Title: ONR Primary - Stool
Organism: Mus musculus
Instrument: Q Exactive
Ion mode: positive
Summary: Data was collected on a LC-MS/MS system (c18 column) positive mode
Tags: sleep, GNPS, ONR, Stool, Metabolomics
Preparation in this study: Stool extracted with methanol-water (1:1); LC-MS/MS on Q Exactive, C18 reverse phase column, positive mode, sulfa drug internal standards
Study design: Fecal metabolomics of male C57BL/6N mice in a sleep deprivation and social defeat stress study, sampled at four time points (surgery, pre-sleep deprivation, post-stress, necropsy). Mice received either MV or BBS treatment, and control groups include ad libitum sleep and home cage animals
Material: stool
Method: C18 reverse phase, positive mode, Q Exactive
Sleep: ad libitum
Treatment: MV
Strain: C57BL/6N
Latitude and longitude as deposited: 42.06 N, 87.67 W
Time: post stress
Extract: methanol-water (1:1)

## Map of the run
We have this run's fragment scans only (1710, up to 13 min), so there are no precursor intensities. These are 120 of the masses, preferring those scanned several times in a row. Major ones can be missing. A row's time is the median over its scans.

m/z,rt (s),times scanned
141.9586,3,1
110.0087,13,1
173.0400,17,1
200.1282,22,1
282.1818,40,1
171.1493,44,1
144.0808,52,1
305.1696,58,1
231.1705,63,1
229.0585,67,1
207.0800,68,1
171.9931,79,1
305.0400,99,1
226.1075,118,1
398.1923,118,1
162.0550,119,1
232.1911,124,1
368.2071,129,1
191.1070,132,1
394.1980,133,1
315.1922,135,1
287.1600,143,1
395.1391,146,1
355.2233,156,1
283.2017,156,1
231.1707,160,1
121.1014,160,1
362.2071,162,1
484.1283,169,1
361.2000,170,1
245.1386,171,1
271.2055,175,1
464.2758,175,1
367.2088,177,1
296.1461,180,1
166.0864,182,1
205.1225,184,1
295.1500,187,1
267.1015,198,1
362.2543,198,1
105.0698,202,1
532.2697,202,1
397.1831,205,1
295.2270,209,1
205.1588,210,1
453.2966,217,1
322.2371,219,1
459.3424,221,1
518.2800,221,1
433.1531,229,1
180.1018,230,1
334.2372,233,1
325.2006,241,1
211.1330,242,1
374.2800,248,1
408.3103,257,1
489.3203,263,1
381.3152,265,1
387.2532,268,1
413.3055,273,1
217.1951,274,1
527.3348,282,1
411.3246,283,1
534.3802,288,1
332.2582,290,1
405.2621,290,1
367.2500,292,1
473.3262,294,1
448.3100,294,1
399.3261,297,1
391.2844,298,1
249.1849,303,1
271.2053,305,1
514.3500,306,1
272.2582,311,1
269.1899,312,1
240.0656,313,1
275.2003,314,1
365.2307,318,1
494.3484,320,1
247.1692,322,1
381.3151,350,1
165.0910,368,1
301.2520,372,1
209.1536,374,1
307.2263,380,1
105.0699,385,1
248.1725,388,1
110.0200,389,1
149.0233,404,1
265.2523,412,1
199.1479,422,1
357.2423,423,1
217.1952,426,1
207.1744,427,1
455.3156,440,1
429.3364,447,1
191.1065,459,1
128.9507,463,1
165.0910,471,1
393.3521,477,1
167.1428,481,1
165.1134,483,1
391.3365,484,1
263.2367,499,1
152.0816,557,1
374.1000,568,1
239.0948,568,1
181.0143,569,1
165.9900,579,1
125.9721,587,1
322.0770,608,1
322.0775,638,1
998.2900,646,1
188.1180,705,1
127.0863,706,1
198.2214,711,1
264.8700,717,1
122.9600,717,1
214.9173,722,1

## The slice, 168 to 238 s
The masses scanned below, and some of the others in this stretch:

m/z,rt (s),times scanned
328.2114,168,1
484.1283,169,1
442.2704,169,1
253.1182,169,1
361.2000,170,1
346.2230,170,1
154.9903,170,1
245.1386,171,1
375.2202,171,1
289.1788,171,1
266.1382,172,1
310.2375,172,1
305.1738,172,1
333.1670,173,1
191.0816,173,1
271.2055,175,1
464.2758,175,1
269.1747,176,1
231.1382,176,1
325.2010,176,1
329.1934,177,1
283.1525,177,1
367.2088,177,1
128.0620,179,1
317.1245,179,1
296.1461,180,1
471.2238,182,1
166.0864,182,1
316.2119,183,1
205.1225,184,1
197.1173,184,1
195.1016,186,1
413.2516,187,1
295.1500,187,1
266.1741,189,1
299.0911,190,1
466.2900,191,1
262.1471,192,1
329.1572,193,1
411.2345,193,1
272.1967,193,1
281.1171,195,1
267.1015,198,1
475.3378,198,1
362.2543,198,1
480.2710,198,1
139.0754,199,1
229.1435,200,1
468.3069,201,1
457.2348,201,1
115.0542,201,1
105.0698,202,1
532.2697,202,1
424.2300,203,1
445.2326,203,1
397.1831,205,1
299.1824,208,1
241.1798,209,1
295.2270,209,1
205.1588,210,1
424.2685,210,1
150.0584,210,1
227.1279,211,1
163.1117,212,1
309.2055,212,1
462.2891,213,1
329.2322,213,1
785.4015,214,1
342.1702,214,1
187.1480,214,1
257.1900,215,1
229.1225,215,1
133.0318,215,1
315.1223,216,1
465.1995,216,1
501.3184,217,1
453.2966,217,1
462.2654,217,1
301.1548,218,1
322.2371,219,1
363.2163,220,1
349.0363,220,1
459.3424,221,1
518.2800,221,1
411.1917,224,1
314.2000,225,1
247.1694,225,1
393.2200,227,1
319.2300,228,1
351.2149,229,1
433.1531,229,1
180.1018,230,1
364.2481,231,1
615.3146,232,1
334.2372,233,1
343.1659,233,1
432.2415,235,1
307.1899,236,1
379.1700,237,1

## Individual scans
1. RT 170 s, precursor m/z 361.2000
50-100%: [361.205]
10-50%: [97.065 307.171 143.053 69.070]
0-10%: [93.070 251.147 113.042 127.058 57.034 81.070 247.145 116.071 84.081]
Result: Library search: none. Formula: undetermined. Small ions: 116.071 C5H10NO2+, 97.065 C6H9O+, 93.070 C7H9+, 84.081 C5H10N+, 81.070 C6H9+, 69.070 C5H9+, 57.034 C3H5O+. Possible markers: 84.081 (lysine or pipecolate immonium).

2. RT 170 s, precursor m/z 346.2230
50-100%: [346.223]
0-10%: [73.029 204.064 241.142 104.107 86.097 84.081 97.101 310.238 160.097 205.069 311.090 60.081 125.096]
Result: Best ion formula, uncertain: C17H32NO6+. This scan alone may not settle the call.
Peak assignments: 60.081 C3H10N+; 73.029 C3H5O2+; 84.081 C5H10N+; 86.097 C5H12N+; 97.101 C7H13+; 104.107 C5H14NO+; 125.096 C8H13O+; 160.097 C7H14NO3+; 346.223 C17H32NO6+ precursor

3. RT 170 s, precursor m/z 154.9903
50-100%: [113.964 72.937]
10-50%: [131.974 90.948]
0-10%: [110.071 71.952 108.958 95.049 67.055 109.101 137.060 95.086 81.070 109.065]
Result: Reads as inorganic or metal-containing ion.

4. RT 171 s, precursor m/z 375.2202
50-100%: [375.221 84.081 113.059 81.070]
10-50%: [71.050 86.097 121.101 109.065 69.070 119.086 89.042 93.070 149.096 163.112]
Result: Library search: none. Formula: undetermined. Small ions: 163.112 C11H15O+, 149.096 C10H13O+, 121.101 C9H13+, 119.086 C9H11+, 109.065 C7H9O+, 93.070 C7H9+, 86.097 C5H12N+, 84.081 C5H10N+, 81.070 C6H9+, 71.050 C4H7O+, 69.070 C5H9+. Possible markers: 86.097 (leucine or isoleucine immonium), 84.081 (lysine or pipecolate immonium).

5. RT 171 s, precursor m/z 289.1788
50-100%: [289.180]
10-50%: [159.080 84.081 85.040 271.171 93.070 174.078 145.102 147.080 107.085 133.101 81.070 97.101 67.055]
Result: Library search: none. Formula: undetermined. Small ions: 145.102 C11H13+, 133.101 C10H13+, 107.085 C8H11+, 97.101 C7H13+, 93.070 C7H9+, 85.040 C3H5N2O+, 84.081 C5H10N+, 81.070 C6H9+, 67.055 C5H7+. Possible markers: 84.081 (lysine or pipecolate immonium).

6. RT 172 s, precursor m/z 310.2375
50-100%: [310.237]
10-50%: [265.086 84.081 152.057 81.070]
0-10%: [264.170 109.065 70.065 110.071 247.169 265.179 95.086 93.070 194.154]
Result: Best ion formula, uncertain: C18H32NO3+.
Peak assignments: 70.065 C4H8N+; 81.070 C6H9+; 84.081 C5H10N+; 93.070 C7H9+; 95.086 C7H11+; 109.065 C7H9O+; 194.154 C12H20NO+; 247.169 C16H23O2+; 265.179 C16H25O3+ (C2H7N lost); 310.237 C18H32NO3+ precursor

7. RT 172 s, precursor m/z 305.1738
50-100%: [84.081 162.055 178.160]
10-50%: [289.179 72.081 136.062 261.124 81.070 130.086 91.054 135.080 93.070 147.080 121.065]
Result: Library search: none. Formula: undetermined. Small ions: 136.062 C5H6N5+, 130.086 C6H12NO2+, 121.065 C8H9O+, 93.070 C7H9+, 91.054 C7H7+, 84.081 C5H10N+, 81.070 C6H9+, 72.081 C4H10N+. Possible markers: 136.062 (protonated adenine), 91.054 (benzyl or tropylium), 84.081 (lysine or pipecolate immonium).

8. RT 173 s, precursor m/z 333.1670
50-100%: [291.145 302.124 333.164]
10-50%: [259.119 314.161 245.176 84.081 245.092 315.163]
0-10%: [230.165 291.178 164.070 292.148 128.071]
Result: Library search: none. Formula: undetermined. Losses from the precursor: CH5N to 302.124. Small ions: 84.081 C5H10N+. Possible markers: 84.081 (lysine or pipecolate immonium).

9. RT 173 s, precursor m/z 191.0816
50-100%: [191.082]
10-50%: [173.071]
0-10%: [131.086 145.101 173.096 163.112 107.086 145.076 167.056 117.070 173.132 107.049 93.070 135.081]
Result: Composition C10H11N2O2+; not identified further. May be an in-source fragment.

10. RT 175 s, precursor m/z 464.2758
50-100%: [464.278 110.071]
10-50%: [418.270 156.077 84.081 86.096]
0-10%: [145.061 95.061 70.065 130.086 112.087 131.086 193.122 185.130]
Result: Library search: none. Ranked ion formulas (unconfirmed): C24H38N3O6+, score 0.89. The first would be C24H37N3O6 as [M+H]+. Under C24H38N3O6+: assigned product ions: 418.270 C23H36N3O4+, 193.122 C12H17O2+, 156.077 C6H10N3O2+, 145.061 C5H9N2O3+, 131.086 C10H11+, 130.086 C6H12NO2+, 112.087 C5H10N3+, 110.071 C5H8N3+, 95.061 C5H7N2+, 86.096 C5H12N+, 84.081 C5H10N+, 70.065 C4H8N+. Losses from the precursor: CH2O2 to 418.270.

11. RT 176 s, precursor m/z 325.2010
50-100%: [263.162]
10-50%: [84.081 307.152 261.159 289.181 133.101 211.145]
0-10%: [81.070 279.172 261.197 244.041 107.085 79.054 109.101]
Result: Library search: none. Formula: undetermined. Losses from the precursor: 2 H2O to 289.181. Small ions: 133.101 C10H13+, 109.101 C8H13+, 107.085 C8H11+, 84.081 C5H10N+, 81.070 C6H9+, 79.054 C6H7+. Possible markers: 84.081 (lysine or pipecolate immonium).

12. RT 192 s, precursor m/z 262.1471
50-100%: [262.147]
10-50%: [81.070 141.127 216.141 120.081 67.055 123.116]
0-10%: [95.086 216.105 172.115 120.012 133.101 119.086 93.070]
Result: Likely formula C12H23NO3S ([M+H]+, ion C12H24NO3S+).
Peak assignments: 67.055 C5H7+; 81.070 C6H9+; 93.070 C7H9+; 95.086 C7H11+; 119.086 C9H11+; 120.012 C3H6NO2S+; 120.081 C8H10N+; 123.116 C9H15+; 133.101 C10H13+; 141.127 C9H17O+; 172.115 C9H18NS+ (C3H6O3 lost); 216.105 C10H18NO2S+ (C2H6O lost); 216.141 C11H22NOS+ (CH2O2 lost); 262.147 C12H24NO3S+ precursor

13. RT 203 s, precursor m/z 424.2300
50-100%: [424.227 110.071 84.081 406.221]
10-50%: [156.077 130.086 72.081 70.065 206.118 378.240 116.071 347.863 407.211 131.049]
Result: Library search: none. Ranked ion formulas (unconfirmed): C18H30N7O5+, score 0.18. Losses from the precursor: H2O to 406.221. Small ions: 156.077 C6H10N3O2+, 130.086 C6H12NO2+, 116.071 C5H10NO2+, 110.071 C5H8N3+, 84.081 C5H10N+, 72.081 C4H10N+, 70.065 C4H8N+. Possible markers: 110.071 (histidine immonium), 84.081 (lysine or pipecolate immonium), 70.065 (proline immonium).

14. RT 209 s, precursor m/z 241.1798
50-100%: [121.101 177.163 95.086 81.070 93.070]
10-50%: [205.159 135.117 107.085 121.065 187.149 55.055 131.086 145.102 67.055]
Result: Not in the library, but it fragments like ilicic acid (C=C(C(=O)O)C1CCC2(C)CCCC(C)(O)C2C1) offset by -12.0000 = -C. 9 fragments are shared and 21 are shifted. Likely C14H24O3, observed as [M+H]+. The scaffold is a hypothesis.
Peak assignments: 67.055 C5H7+; 81.070 C6H9+; 93.070 C7H9+; 95.086 C7H11+; 107.085 C8H11+; 121.065 C8H9O+; 121.101 C9H13+; 131.086 C10H11+; 135.117 C10H15+; 145.102 C11H13+; 177.163 C13H21+ (CH2O2 + H2O lost); 187.149 C14H19+ (3 H2O lost); 205.159 C14H21O+ (2 H2O lost)

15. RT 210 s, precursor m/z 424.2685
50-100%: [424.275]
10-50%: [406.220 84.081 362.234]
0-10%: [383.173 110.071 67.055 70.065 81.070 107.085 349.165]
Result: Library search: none. Formula: undetermined. Small ions: 110.071 C5H8N3+, 107.085 C8H11+, 84.081 C5H10N+, 81.070 C6H9+, 70.065 C4H8N+, 67.055 C5H7+. Possible markers: 110.071 (histidine immonium), 84.081 (lysine or pipecolate immonium), 70.065 (proline immonium).

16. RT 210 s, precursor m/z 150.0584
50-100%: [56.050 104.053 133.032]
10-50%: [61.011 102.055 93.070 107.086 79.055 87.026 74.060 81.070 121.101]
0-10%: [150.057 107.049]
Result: Tentative: Methionine (C5H11NO2S, [M+H]+), CSCCC(N)C(=O)O, or a close isomer. (Organic acids and derivatives > Carboxylic acids and derivatives).
Peak assignments: 56.050 C3H6N+ (C2H6O2S lost); 61.011 C2H5S+ (C3H7NO2 lost); 74.060 C3H8NO+ (C2H4OS lost); 87.026 C4H7S+ (CH5NO2 lost); 102.055 C4H8NO2+ (CH4S lost); 104.053 C4H10NS+ (CH2O2 lost); 133.032 C5H9O2S+ (NH3 lost); 150.057 C5H12NO2S+ precursor

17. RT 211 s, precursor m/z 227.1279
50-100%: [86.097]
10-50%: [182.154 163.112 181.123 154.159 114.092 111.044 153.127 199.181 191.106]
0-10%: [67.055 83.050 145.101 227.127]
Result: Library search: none. Formula: undetermined. Losses from the precursor: 2 H2O to 191.106, CH2O2 to 181.123, CH2O2 + H2O to 163.112, C2H2O3 to 153.127. Small ions: 163.112 C11H15O+, 153.127 C10H17O+, 111.044 C6H7O2+, 86.097 C5H12N+, 83.050 C5H7O+, 67.055 C5H7+. Possible markers: 86.097 (leucine or isoleucine immonium).

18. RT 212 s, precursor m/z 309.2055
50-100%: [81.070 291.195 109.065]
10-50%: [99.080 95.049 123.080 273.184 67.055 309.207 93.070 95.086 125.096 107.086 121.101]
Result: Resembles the [M+H-H2O]+ spectrum of FA 18:3;O2 (m/z 293.2111); the precursor differs by +O. 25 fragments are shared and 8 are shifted. That gives C18H29O4+. Likely change: an extra oxygen (hydroxylated or oxidized form). The link is tentative.
Peak assignments: 67.055 C5H7+; 81.070 C6H9+; 93.070 C7H9+; 95.049 C6H7O+; 95.086 C7H11+; 99.080 C6H11O+; 107.086 C8H11+; 109.065 C7H9O+; 121.101 C9H13+; 123.080 C8H11O+; 125.096 C8H13O+; 291.195 C18H27O3+ (H2O lost); 309.207 C18H29O4+ precursor

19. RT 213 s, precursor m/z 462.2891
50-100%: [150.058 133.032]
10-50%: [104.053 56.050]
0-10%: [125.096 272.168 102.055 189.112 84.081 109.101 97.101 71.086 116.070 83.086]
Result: Best ion formula, uncertain: C23H44NO6S+.
Peak assignments: 56.050 C3H6N+; 84.081 C5H10N+; 102.055 C4H8NO2+; 104.053 C4H10NS+; 125.096 C8H13O+; 133.032 C5H9O2S+; 150.058 C5H12NO2S+; 189.112 C9H17O4+; 272.168 C14H26NO2S+

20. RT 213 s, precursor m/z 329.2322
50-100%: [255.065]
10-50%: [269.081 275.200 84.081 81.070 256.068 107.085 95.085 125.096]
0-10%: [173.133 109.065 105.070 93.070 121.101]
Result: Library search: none. Formula: undetermined. Losses from the precursor: 3 H2O to 275.200. Small ions: 125.096 C8H13O+, 121.101 C9H13+, 109.065 C7H9O+, 107.085 C8H11+, 105.070 C8H9+, 95.085 C7H11+, 93.070 C7H9+, 84.081 C5H10N+, 81.070 C6H9+. Possible markers: 84.081 (lysine or pipecolate immonium).

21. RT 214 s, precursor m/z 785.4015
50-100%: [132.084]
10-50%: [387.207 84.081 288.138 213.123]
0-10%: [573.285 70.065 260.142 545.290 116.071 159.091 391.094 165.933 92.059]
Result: Likely formula C38H56N8O8S ([M+H]+, ion C38H57N8O8S+).
Peak assignments: 70.065 C4H8N+; 84.081 C5H10N+; 132.084 C6H14NS+
Chance of each structure for C38H56N8O8S [M+H]+: CSCCC(C(=O)NC(CCC(N)=O)C(=O)NC(C(=O)NC(Cc1c[nH]c2ccccc12)C(=O)N1CCCC1C(=O)N1CCCC1C(=O)O)C(C)C)N(C)C (in silico) (0.10); other (0.90)

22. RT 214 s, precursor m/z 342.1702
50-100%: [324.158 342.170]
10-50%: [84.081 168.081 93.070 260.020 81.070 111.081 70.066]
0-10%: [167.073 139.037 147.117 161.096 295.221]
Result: Composition C20H24NO4+; not identified further.
Peak assignments: 70.066 C4H8N+; 81.070 C6H9+; 84.081 C5H10N+; 93.070 C7H9+; 111.081 C7H11O+; 147.117 C11H15+; 161.096 C11H13O+; 168.081 C12H10N+; 324.158 C20H22NO3+ (H2O lost); 342.170 C20H24NO4+ precursor

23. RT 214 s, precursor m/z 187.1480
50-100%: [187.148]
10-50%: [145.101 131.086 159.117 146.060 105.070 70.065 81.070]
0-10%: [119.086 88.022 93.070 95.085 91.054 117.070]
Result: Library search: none. Formula: undetermined. Losses from the precursor: C2H4 to 159.117, C3H6 to 145.101, C4H8 to 131.086, C5H8 to 119.086. Small ions: 159.117 C12H15+, 145.101 C11H13+, 131.086 C10H11+, 119.086 C9H11+, 117.070 C9H9+, 105.070 C8H9+, 95.085 C7H11+, 93.070 C7H9+, 91.054 C7H7+, 81.070 C6H9+.

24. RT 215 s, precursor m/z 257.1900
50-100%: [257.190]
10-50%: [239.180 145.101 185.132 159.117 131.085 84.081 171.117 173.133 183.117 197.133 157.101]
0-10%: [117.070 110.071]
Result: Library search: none. Formula: undetermined. Losses from the precursor: H2O to 239.180. Small ions: 173.133 C13H17+, 171.117 C13H15+, 159.117 C12H15+, 157.101 C12H13+, 145.101 C11H13+, 131.085 C10H11+, 117.070 C9H9+.

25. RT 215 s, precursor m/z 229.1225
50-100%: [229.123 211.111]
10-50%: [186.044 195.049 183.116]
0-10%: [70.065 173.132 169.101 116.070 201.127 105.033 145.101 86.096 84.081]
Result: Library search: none. Formula: undetermined. Losses from the precursor: H2O to 211.111, CO to 201.127, CH2O2 to 183.116, C2H4O2 to 169.101. Small ions: 173.132 C13H17+, 169.101 C13H13+, 145.101 C11H13+, 86.096 C5H12N+, 84.081 C5H10N+, 70.065 C4H8N+.

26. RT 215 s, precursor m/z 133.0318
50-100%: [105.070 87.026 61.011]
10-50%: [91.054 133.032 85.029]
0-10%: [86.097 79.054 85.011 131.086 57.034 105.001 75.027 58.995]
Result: Comes out with scan 16, and together they fit one molecule, C5H11NO2S, as [M+H]+ there and [M+H-NH3]+ here. That would make the ion C5H9O2S+.
Peak assignments: 57.034 C3H5O+ (C2H4OS lost); 61.011 C2H5S+ (C3H4O2 lost); 75.027 C3H7S+ (C2H2O2 lost); 85.011 C4H5S+ (CH4O2 lost); 85.029 C4H5O2+ (CH4S lost); 87.026 C4H7S+ (CH2O2 lost); 105.001 C3H5O2S+ (C2H4 lost); 133.032 C5H9O2S+ precursor

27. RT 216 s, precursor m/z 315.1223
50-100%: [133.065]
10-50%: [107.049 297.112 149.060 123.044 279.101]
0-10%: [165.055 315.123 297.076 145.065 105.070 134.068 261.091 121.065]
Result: Likely formula C18H18O5 ([M+H]+, ion C18H19O5+). Likely class: Furanoid lignans.
Peak assignments: 105.070 C8H9+; 107.049 C7H7O+; 123.044 C7H7O2+; 133.065 C9H9O+; 145.065 C10H9O+; 149.060 C9H9O2+; 165.055 C9H9O3+; 279.101 C18H15O3+ (2 H2O lost); 297.112 C18H17O4+ (H2O lost); 315.123 C18H19O5+ precursor
Chance of each structure for C18H18O5 [M+H]+: 5-Hydroxyenterolactone, O=C1OCC(Cc2cccc(O)c2)C1Cc1cc(O)cc(O)c1 (0.26); 4'-Hydroxyenterolactone, O=C1OCC(Cc2ccc(O)c(O)c2)C1Cc1cccc(O)c1 (0.10); 4-Hydroxyenterolactone, O=C1OCC(Cc2cccc(O)c2)C1Cc1ccc(O)c(O)c1 (0.08); 6'-Hydroxyenterolactone, O=C1OCC(Cc2cc(O)ccc2O)C1Cc1cccc(O)c1 (0.04); 6-Hydroxyenterolactone, O=C1OCC(Cc2cccc(O)c2)C1Cc1cc(O)ccc1O (0.04); other (0.48)

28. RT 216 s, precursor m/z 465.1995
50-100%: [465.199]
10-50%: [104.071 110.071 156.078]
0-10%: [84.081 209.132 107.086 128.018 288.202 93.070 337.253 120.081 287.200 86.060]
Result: Likely formula C24H30N2O6 ([M+Na]+, ion C24H30N2NaO6+). Likely class: Cinnamic acids and derivatives. This ion alone may not settle the call.
Peak assignments: 84.081 C5H10N+; 86.060 C4H8NO+; 93.070 C7H9+; 104.071 C4H10NO2+; 107.086 C8H11+; 120.081 C8H10N+; 156.078 C9H11NNa+; 209.132 C16H17+; 287.200 C19H27O2+; 465.199 C24H30N2NaO6+ precursor

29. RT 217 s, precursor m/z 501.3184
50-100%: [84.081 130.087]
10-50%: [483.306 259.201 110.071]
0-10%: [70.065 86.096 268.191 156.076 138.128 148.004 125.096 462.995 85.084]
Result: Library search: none. Ranked ion formulas (unconfirmed): C25H45N2O8+, score 0.24. Small ions: 156.076 C6H10N3O2+, 138.128 C9H16N+, 130.087 C6H12NO2+, 125.096 C8H13O+, 110.071 C5H8N3+, 86.096 C5H12N+, 84.081 C5H10N+, 70.065 C4H8N+. Possible markers: 84.081 (lysine or pipecolate immonium).

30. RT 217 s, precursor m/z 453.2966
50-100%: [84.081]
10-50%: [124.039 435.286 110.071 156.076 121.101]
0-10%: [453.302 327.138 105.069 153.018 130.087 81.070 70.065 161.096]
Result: Best ion formula, uncertain: C24H41N2O6+. This scan alone may not settle the call.
Peak assignments: 70.065 C4H8N+; 81.070 C6H9+; 84.081 C5H10N+; 105.069 C8H9+; 121.101 C9H13+; 124.039 C6H6NO2+; 130.087 C6H12NO2+; 153.018 C7H5O4+; 161.096 C11H13O+; 435.286 C24H39N2O5+ (H2O lost)

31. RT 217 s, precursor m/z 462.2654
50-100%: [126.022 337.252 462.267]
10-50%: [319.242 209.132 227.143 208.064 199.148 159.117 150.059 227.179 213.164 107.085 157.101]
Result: Best ion formula, uncertain: C26H40NO4S+.
Peak assignments: 107.085 C8H11+; 126.022 C2H8NO3S+; 150.059 C5H12NO2S+; 157.101 C12H13+; 159.117 C12H15+; 199.148 C15H19+; 208.064 C7H14NO4S+; 209.132 C16H17+; 213.164 C16H21+; 227.143 C16H19O+; 227.179 C17H23+; 319.242 C24H31+; 337.252 C24H33O+; 462.267 C26H40NO4S+ precursor

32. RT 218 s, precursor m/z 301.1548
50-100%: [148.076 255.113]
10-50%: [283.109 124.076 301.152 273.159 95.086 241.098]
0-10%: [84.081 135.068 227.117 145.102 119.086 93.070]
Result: Best ion formula, uncertain: C17H21N2O3+. This scan alone may not settle the call.
Peak assignments: 84.081 C5H10N+; 95.086 C7H11+; 124.076 C7H10NO+; 148.076 C9H10NO+; 227.117 C14H15N2O+ (C3H6O2 lost); 241.098 C14H13N2O2+ (C3H8O lost); 255.113 C15H15N2O2+ (C2H6O lost); 273.159 C16H21N2O2+ (CO lost); 301.152 C17H21N2O3+ precursor
Chance of each structure for C17H20N2O3 [M+H]+: COc1ccc(C)cc1C=C1N=C(C2CCOCC2)NC1=O (0.07); CC(C)c1cc(C(=O)N(C)C(C)C(=O)O)c2ccccc2n1 (0.03); other (0.90)

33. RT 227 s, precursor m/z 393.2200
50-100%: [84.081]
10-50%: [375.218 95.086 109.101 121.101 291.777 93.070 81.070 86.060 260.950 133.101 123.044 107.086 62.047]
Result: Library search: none. Formula: undetermined. Small ions: 133.101 C10H13+, 123.044 C7H7O2+, 121.101 C9H13+, 109.101 C8H13+, 107.086 C8H11+, 95.086 C7H11+, 93.070 C7H9+, 86.060 C4H8NO+, 84.081 C5H10N+, 81.070 C6H9+. Possible markers: 84.081 (lysine or pipecolate immonium).

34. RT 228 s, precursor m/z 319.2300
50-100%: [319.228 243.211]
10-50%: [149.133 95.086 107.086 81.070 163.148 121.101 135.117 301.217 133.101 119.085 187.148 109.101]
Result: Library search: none. Formula: undetermined. Small ions: 119.085 C9H11+, 109.101 C8H13+, 107.086 C8H11+, 95.086 C7H11+, 81.070 C6H9+.

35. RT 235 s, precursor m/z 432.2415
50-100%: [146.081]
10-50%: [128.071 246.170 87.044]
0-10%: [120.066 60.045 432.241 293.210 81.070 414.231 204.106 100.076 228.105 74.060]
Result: Best formula C21H37NO6S as [M+H]+; not identified further.
Peak assignments: 60.045 C2H6NO+; 81.070 C6H9+; 87.044 C4H7O2+; 120.066 C4H10NO3+; 128.071 C6H10NO2+; 146.081 C6H12NO3+; 246.170 C12H24NO4+; 414.231 C21H36NO5S+ (H2O lost); 432.241 C21H38NO6S+ precursor

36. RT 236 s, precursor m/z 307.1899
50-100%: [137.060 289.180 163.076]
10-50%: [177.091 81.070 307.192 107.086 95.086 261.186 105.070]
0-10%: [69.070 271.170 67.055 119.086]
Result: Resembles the [M+H-2H2O]+ spectrum of FA 18:2;O3 (m/z 293.2111); the precursor differs by +O -H2. 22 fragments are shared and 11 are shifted. That gives C18H27O4+. The scaffold is a hypothesis.
Peak assignments: 67.055 C5H7+; 69.070 C5H9+; 81.070 C6H9+; 95.086 C7H11+; 105.070 C8H9+; 107.086 C8H11+; 119.086 C9H11+; 137.060 C8H9O2+; 163.076 C10H11O2+; 177.091 C11H13O2+; 261.186 C17H25O2+ (CH2O2 lost); 271.170 C18H23O2+ (2 H2O lost); 289.180 C18H25O3+ (H2O lost); 307.192 C18H27O4+ precursor

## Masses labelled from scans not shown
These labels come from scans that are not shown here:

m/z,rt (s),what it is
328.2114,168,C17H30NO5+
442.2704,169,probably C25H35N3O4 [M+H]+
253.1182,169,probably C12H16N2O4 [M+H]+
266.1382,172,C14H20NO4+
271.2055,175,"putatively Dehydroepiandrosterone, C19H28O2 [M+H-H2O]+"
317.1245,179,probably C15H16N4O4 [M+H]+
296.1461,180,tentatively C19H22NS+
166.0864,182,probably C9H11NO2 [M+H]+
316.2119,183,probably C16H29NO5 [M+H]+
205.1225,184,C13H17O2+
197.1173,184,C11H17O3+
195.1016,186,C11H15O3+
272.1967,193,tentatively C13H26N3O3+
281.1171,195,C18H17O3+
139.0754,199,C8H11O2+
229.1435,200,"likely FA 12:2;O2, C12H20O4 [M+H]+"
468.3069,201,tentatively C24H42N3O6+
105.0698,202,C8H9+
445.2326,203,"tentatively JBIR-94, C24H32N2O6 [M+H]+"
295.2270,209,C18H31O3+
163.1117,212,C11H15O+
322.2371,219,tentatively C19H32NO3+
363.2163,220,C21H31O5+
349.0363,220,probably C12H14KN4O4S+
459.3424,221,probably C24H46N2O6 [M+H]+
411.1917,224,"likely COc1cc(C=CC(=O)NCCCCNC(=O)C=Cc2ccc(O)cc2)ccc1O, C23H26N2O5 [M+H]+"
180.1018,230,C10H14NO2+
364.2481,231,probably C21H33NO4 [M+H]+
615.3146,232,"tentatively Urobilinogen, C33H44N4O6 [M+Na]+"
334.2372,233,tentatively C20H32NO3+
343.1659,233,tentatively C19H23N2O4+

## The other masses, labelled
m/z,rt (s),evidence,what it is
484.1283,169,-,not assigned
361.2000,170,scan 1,not assigned
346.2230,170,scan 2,tentatively C17H32NO6+
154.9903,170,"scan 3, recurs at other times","probably an inorganic or metal-containing ion (perhaps background, or a peak's tail)"
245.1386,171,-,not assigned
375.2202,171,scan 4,not assigned
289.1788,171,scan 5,not assigned
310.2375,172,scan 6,tentatively C18H32NO3+
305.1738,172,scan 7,not assigned
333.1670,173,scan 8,not assigned
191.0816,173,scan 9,probably C10H11N2O2+
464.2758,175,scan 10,not assigned
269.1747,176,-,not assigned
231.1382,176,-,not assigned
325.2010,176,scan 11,not assigned
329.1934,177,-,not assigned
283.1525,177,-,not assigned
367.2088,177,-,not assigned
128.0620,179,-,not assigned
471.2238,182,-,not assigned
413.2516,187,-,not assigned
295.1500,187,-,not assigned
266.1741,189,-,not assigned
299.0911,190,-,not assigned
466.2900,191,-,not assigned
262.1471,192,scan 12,probably C12H23NO3S [M+H]+
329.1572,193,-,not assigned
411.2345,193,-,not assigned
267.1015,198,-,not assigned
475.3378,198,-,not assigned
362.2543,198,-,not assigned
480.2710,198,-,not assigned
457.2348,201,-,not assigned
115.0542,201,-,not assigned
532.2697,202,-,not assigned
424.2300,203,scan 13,not assigned
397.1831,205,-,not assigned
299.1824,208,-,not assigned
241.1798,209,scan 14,probably C14H24O3 [M+H]+
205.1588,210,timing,probably [M+H-2H2O]+ of the molecule that gives 241.1798 (C14H24O3)
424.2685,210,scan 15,not assigned
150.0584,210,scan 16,"tentatively Methionine or an isomer, C5H11NO2S [M+H]+"
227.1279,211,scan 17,not assigned
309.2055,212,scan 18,C18H29O4+
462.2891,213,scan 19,tentatively C23H44NO6S+
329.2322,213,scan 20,not assigned
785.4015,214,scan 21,probably C38H56N8O8S [M+H]+
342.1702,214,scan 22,C20H24NO4+
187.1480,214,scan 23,not assigned
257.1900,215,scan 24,not assigned
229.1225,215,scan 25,not assigned
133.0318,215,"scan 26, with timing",probably [M+H-NH3]+ of the molecule that gives 150.0584 (tentatively Methionine or an isomer)
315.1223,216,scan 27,probably C18H18O5 [M+H]+
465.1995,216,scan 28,probably C24H30N2O6 [M+Na]+
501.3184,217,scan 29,not assigned
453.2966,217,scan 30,tentatively C24H41N2O6+
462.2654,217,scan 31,tentatively C26H40NO4S+
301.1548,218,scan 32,tentatively C17H21N2O3+
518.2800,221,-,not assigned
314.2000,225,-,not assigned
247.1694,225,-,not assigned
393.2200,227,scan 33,not assigned
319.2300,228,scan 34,not assigned
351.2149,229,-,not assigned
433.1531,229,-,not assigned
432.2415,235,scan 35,probably C21H37NO6S [M+H]+
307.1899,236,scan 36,C18H27O4+
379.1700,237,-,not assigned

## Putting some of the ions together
- At 209 s, 2 masses probably come from one molecule, C14H24O3: 241.1798 [M+H]+ and 205.1588 [M+H-2H2O]+.
- At 210 s, 2 masses probably come from one molecule, tentatively Methionine or an isomer (C5H11NO2S): 150.0584 [M+H]+ and 133.0318 [M+H-NH3]+.